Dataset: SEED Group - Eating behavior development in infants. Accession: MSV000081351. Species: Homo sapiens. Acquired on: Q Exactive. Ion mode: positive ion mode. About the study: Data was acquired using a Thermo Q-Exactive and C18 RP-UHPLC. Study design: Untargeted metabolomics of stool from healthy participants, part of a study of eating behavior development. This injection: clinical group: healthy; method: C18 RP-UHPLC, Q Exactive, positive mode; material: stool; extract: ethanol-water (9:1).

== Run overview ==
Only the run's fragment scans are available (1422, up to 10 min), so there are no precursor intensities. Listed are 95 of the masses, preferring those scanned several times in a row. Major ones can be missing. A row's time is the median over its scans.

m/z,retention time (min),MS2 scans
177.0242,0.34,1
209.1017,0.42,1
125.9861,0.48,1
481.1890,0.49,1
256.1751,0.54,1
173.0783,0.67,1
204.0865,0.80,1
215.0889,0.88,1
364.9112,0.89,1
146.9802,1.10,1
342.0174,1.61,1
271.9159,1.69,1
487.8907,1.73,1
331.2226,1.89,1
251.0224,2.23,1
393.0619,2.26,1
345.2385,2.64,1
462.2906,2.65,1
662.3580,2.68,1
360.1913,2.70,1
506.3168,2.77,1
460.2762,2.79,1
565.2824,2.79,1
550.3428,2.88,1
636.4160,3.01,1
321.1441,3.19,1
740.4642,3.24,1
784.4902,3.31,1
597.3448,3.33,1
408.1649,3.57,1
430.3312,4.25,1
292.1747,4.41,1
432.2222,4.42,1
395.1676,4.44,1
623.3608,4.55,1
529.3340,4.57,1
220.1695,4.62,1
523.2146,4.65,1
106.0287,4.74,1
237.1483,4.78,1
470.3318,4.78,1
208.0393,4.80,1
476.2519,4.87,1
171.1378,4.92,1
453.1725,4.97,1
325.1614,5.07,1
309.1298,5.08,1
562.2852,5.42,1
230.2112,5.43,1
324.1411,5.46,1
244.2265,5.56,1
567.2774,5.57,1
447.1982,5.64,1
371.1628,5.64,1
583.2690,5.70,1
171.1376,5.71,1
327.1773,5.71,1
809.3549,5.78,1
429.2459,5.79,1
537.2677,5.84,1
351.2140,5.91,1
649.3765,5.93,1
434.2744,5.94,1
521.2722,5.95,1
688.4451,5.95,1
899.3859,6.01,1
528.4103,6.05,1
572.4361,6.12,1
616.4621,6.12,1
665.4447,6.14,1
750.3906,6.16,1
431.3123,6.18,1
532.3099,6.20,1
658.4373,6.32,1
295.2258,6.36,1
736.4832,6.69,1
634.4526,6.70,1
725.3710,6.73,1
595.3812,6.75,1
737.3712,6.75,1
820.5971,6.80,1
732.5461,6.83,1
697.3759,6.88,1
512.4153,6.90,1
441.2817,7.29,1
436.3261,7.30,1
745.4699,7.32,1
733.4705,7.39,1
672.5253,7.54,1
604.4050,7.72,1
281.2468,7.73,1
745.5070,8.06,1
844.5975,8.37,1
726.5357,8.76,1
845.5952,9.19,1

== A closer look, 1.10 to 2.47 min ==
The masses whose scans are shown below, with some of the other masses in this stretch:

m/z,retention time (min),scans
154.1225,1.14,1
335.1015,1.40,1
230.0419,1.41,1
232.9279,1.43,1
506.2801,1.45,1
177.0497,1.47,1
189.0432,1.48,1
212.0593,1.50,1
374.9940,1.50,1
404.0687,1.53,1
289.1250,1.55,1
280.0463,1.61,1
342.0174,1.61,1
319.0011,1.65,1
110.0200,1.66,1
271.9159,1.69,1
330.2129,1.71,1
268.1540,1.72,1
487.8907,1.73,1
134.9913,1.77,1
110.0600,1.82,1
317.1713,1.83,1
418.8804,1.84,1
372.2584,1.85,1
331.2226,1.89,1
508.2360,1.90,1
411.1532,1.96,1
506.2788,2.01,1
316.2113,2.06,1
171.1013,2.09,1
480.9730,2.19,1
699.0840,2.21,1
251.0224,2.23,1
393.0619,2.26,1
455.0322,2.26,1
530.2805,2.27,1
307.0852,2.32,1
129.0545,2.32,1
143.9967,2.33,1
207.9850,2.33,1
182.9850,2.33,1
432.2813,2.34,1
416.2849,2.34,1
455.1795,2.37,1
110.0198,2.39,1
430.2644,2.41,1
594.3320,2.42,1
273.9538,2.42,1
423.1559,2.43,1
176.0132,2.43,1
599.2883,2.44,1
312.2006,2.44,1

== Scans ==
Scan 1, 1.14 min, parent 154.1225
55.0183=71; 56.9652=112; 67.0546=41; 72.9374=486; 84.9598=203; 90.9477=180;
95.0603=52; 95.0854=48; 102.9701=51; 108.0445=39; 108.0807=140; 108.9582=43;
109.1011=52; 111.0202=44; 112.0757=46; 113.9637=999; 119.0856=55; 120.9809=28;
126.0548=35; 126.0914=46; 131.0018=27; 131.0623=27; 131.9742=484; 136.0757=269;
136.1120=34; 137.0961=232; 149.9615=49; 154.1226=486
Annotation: Best ion formula, uncertain: C9H16NO+. Some main peaks are unassigned, so the spectrum may be mixed.

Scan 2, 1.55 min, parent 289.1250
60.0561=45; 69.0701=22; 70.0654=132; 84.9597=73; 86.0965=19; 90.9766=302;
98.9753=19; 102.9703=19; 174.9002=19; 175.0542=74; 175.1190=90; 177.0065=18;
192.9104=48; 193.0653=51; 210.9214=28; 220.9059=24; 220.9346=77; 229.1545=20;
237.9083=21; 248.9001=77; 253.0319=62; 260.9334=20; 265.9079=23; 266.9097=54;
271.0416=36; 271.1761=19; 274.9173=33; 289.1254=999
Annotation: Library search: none. No confident formula. By mass alone: 86.0965 C5H12N+, 70.0654 C4H8N+, 69.0701 C5H9+. Often a marker: 70.0654 (proline immonium); isomers are possible.

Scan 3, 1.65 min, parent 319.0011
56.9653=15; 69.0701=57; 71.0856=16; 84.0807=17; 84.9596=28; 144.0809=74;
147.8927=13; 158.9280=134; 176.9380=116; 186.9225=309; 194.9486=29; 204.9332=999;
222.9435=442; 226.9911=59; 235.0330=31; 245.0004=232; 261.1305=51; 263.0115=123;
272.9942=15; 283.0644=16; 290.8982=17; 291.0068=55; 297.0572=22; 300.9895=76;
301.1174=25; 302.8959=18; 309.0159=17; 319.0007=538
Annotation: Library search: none. Candidate ion formulas, none certain: C9H13NaO7PS+ 0.09. Losses from the precursor: C2H2O3 to 245.0004. By mass alone: 69.0701 C5H9+.

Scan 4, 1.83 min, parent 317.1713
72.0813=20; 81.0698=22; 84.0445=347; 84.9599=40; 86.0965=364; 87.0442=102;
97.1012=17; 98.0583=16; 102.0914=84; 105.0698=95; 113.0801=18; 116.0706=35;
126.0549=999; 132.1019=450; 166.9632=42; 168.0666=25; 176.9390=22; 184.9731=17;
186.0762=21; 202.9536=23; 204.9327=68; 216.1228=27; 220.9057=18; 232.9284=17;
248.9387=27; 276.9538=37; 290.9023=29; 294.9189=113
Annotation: C14H25N2O6+; most likely C14H24N2O6 as [M+H]+. No structure assigned. (p = 0.84).
Assigned peaks: 132.1019: C6H14NO2+; 126.0549: C6H8NO2+; 105.0698: C8H9+; 102.0914: C5H12NO+; 87.0442: C4H7O2+; 86.0965: C5H12N+; 84.0445: C4H6NO+

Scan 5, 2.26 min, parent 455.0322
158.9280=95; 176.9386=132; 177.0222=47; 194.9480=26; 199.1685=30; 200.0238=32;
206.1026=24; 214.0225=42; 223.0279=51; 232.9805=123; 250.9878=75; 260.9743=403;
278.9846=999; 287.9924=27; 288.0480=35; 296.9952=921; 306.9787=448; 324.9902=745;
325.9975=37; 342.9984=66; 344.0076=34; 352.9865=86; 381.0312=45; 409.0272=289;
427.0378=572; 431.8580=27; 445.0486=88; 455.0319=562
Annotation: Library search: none. No confident formula. Losses from the precursor: CO to 427.0378, CH2O2 to 409.0272.

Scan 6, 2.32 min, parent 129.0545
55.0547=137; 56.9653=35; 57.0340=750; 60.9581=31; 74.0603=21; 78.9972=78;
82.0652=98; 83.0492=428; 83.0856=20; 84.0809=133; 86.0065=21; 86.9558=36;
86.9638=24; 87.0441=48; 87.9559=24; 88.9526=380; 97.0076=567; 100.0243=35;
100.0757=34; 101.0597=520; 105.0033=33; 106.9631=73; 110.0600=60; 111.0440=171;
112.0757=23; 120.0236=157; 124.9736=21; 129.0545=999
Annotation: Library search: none. No confident formula. Losses from the precursor: H2O to 111.0440, CO to 101.0597, CH2O2 to 83.0492, C2H2O3 to 55.0547. By mass alone: 87.0441 C4H7O2+, 57.0340 C3H5O+, 55.0547 C4H7+.

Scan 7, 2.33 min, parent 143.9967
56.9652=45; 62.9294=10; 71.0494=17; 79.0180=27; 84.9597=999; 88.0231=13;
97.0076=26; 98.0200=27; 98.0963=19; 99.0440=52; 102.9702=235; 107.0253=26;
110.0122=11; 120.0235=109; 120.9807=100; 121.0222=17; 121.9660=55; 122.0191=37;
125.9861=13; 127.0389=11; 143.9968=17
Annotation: Reads as inorganic or metal-containing ion. (p = 0.80)

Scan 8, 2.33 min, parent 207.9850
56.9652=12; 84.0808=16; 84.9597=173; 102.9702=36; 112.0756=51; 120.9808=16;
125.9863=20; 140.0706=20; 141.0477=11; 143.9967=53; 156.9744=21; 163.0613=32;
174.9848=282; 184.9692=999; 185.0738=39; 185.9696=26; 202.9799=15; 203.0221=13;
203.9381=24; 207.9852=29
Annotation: Reads as inorganic or metal-containing ion. (p = 0.80)

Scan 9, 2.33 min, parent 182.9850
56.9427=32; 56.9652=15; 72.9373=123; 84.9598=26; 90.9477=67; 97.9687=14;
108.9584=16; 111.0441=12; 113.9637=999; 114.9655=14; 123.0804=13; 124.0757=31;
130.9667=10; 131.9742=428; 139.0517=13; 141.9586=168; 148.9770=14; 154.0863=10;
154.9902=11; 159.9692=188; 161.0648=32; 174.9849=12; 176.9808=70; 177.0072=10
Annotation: Reads as inorganic or metal-containing ion. (p = 0.80)

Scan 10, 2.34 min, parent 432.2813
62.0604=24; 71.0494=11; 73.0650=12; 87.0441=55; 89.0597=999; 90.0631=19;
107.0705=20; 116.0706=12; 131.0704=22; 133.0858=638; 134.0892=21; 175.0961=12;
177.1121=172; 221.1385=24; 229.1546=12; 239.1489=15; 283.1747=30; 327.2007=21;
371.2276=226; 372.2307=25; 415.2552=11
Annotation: [M+NH4]+ of C18H38O10, probably Nonaethylene glycol, OCCOCCOCCOCCOCCOCCOCCOCCOCCO. (p = 0.87). Likely class: Organooxygen compounds.
Assigned peaks: 371.2276: C16H35O9+ from *OCCOCCOCCOCCOCCOCCOCCOCCO; 177.1121: C8H17O4+ from *CCOCCOCCOCCO; 89.0597: C4H9O2+ from *CCOCCO; 87.0441: C4H7O2+
Chance of each structure for C18H38O10 [M+NH4]+: Nonaethylene glycol, OCCOCCOCCOCCOCCOCCOCCOCCOCCO: 0.87; something else: 0.13

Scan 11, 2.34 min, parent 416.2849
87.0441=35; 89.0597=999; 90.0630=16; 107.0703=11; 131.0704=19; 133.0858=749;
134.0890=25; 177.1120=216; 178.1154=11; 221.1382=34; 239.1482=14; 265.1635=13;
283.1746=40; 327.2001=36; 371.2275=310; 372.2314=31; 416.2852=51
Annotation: C18H42NO9+; most likely C18H38O9 as [M+NH4]+. No structure assigned. (p = 0.84). Likely class: Organooxygen compounds.
Assigned peaks: 416.2852: C18H42NO9+ precursor; 371.2275: C16H35O9+; 177.1120: C8H17O4+; 89.0597: C4H9O2+
Chance of each structure for C18H38O9 [M+NH4]+: 3,6,9,12,15,18,21,24-octaoxahexacosan-1-ol, CCOCCOCCOCCOCCOCCOCCOCCOCCO: 0.41; something else: 0.59

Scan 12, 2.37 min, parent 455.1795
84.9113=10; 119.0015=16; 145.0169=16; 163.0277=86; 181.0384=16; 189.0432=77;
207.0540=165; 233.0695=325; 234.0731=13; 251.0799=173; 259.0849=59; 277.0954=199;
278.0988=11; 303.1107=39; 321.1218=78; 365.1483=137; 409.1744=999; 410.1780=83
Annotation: Reads as metal adduct ion. (p = 0.56)

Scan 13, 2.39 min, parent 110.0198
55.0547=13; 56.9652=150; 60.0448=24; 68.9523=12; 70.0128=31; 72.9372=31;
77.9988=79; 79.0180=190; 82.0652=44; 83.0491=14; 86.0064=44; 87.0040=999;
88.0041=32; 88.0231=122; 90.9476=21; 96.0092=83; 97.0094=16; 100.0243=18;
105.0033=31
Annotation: Reads as inorganic or metal-containing ion. This scan alone may not settle the call. (p = 0.89)

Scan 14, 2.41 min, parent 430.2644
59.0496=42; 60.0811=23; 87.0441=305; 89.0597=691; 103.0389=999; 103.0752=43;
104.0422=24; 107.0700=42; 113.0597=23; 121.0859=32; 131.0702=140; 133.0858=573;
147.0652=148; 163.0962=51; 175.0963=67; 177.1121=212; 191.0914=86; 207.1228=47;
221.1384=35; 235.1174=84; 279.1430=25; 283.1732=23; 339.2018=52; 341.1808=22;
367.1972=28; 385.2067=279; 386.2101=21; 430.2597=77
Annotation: [M+NH4]+ of C18H36O10; best candidate, uncertain: CCOC(=O)COCCOCCOCCOCCOCCOCCOCCO. (p = 0.69). Likely class: Carboxylic acids and derivatives.
Assigned peaks: 430.2597: C18H40NO10+ precursor; 385.2067: C16H33O10+; 339.2018: C15H31O8+; 235.1174: C10H19O6+; 207.1228: C9H19O5+; 191.0914: C8H15O5+; 177.1121: C8H17O4+; 175.0963: C8H15O4+; 163.0962: C7H15O4+; 147.0652: C6H11O4+; 131.0702: C6H11O3+; 107.0700: C4H11O3+; 103.0752: C5H11O2+; 103.0389: C4H7O3+; 89.0597: C4H9O2+; 87.0441: C4H7O2+; 59.0496: C3H7O+
Chance of each structure for C18H36O10 [M+NH4]+: CCOC(=O)COCCOCCOCCOCCOCCOCCOCCO: 0.69; COC(=O)CCOCCOCCOCCOCCOCCOCCOCCO: 0.05; something else: 0.26

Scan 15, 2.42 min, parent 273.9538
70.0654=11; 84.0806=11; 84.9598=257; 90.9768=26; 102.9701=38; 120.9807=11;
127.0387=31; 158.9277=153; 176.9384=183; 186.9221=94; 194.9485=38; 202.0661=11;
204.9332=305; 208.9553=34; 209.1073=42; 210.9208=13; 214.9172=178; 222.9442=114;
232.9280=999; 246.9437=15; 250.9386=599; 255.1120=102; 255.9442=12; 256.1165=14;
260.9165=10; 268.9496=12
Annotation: Reads as inorganic or metal-containing ion. (p = 0.80)

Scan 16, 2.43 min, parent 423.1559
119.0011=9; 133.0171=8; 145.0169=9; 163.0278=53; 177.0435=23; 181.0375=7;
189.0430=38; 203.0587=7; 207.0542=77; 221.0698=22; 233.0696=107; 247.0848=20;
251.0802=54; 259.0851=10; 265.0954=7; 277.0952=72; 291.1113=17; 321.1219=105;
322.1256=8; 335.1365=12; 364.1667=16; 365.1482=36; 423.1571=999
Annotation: Reads as metal adduct ion. (p = 0.51)

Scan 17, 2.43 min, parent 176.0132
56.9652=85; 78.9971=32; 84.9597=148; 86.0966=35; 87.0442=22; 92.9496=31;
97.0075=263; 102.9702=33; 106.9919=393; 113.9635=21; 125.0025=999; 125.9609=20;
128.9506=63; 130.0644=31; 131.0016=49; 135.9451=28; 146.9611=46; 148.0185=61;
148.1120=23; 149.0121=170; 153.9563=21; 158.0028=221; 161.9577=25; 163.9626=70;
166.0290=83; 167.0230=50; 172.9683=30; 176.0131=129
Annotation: Reads as calcium adduct ion (CaC6H6N3O+). (p = 0.83)

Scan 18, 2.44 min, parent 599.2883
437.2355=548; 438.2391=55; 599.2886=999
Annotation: C24H48NaO15+; most likely C24H48O15 as [M+Na]+. No structure assigned. (p = 0.92). Likely class: Organooxygen compounds. Another ion of the same compound would help confirm this.
Assigned peaks: 599.2886: C24H48NaO15+ precursor; 437.2355: C18H38NaO10+

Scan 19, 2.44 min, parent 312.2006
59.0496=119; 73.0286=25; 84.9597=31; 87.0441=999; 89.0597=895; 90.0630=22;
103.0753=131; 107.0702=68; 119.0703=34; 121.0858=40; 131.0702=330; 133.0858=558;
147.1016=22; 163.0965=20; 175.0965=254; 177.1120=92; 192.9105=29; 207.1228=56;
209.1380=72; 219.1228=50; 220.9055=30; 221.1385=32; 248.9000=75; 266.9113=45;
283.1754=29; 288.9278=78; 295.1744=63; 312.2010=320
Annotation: C13H30NO7+; most likely C13H26O7 as [M+NH4]+. No structure assigned. (p = 0.80).
Assigned peaks: 312.2010: C13H30NO7+ precursor; 295.1744: C13H27O7+; 219.1228: C10H19O5+; 209.1380: C9H21O5+; 207.1228: C9H19O5+; 177.1120: C8H17O4+; 131.0702: C6H11O3+; 107.0702: C4H11O3+; 103.0753: C5H11O2+; 89.0597: C4H9O2+; 87.0441: C4H7O2+; 59.0496: C3H7O+
Chance of each structure for C13H26O7 [M+NH4]+: COCCOCCOCCOCCOCCC(=O)OC: 0.29; OCCOCCOCCOCCOCCOCC1CO1: 0.04; COCCOCCOCCOCCOCCOCC=O: 0.04; something else: 0.63

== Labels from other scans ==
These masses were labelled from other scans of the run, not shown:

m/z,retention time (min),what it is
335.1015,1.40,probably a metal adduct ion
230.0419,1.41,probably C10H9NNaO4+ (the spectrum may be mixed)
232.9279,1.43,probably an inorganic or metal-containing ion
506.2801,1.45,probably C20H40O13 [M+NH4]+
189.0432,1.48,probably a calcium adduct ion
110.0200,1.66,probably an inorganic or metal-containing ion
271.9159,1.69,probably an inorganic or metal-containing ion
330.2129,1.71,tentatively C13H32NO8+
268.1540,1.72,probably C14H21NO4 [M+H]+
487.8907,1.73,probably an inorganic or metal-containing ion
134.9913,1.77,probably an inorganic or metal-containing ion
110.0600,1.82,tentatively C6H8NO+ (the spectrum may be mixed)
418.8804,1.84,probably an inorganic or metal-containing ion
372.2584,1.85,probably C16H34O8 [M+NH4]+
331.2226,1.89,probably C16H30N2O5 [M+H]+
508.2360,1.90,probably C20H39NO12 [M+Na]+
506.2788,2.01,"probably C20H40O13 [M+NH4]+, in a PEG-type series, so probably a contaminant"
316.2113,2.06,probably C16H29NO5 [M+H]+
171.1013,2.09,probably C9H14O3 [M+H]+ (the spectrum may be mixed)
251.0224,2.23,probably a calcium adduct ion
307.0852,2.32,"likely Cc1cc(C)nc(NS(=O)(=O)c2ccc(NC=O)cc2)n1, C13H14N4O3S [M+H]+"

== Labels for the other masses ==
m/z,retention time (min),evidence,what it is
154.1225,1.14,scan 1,tentatively C9H16NO+ (the spectrum may be mixed)
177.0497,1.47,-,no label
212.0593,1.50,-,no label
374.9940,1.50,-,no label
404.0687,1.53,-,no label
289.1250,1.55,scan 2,no label
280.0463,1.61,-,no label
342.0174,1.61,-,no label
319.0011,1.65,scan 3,no label
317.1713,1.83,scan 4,probably C14H24N2O6 [M+H]+
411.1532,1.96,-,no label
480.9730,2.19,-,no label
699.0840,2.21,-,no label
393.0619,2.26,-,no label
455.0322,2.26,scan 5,no label
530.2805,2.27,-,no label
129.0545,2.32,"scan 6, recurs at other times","no label (perhaps background, or a peak's tail)"
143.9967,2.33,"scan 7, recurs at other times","probably an inorganic or metal-containing ion (perhaps background, or a peak's tail)"
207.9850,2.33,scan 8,probably an inorganic or metal-containing ion
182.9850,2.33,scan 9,probably an inorganic or metal-containing ion
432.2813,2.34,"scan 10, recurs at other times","likely Nonaethylene glycol, C18H38O10 [M+NH4]+, usually a lab contaminant (perhaps background, or a peak's tail)"
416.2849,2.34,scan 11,probably C18H38O9 [M+NH4]+
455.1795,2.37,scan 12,probably a metal adduct ion
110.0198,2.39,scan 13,probably an inorganic or metal-containing ion
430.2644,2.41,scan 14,"tentatively CCOC(=O)COCCOCCOCCOCCOCCOCCOCCO, C18H36O10 [M+NH4]+, usually a lab contaminant"
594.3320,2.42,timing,"probably [M+NH4]+ of the molecule that gives 599.2883 (C24H48O15), in a PEG-type series, so probably a contaminant"
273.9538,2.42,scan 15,probably an inorganic or metal-containing ion
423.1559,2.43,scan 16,probably a metal adduct ion
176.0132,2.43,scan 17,probably a calcium adduct ion
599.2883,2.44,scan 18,"probably C24H48O15 [M+Na]+, in a PEG-type series, so probably a contaminant"
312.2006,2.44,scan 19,probably C13H26O7 [M+NH4]+

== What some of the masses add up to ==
- At 2.44 min, 2 masses probably come from one molecule, C24H48O15, in a PEG-type series, so probably a contaminant: 599.2883 [M+Na]+ and 594.3320 [M+NH4]+.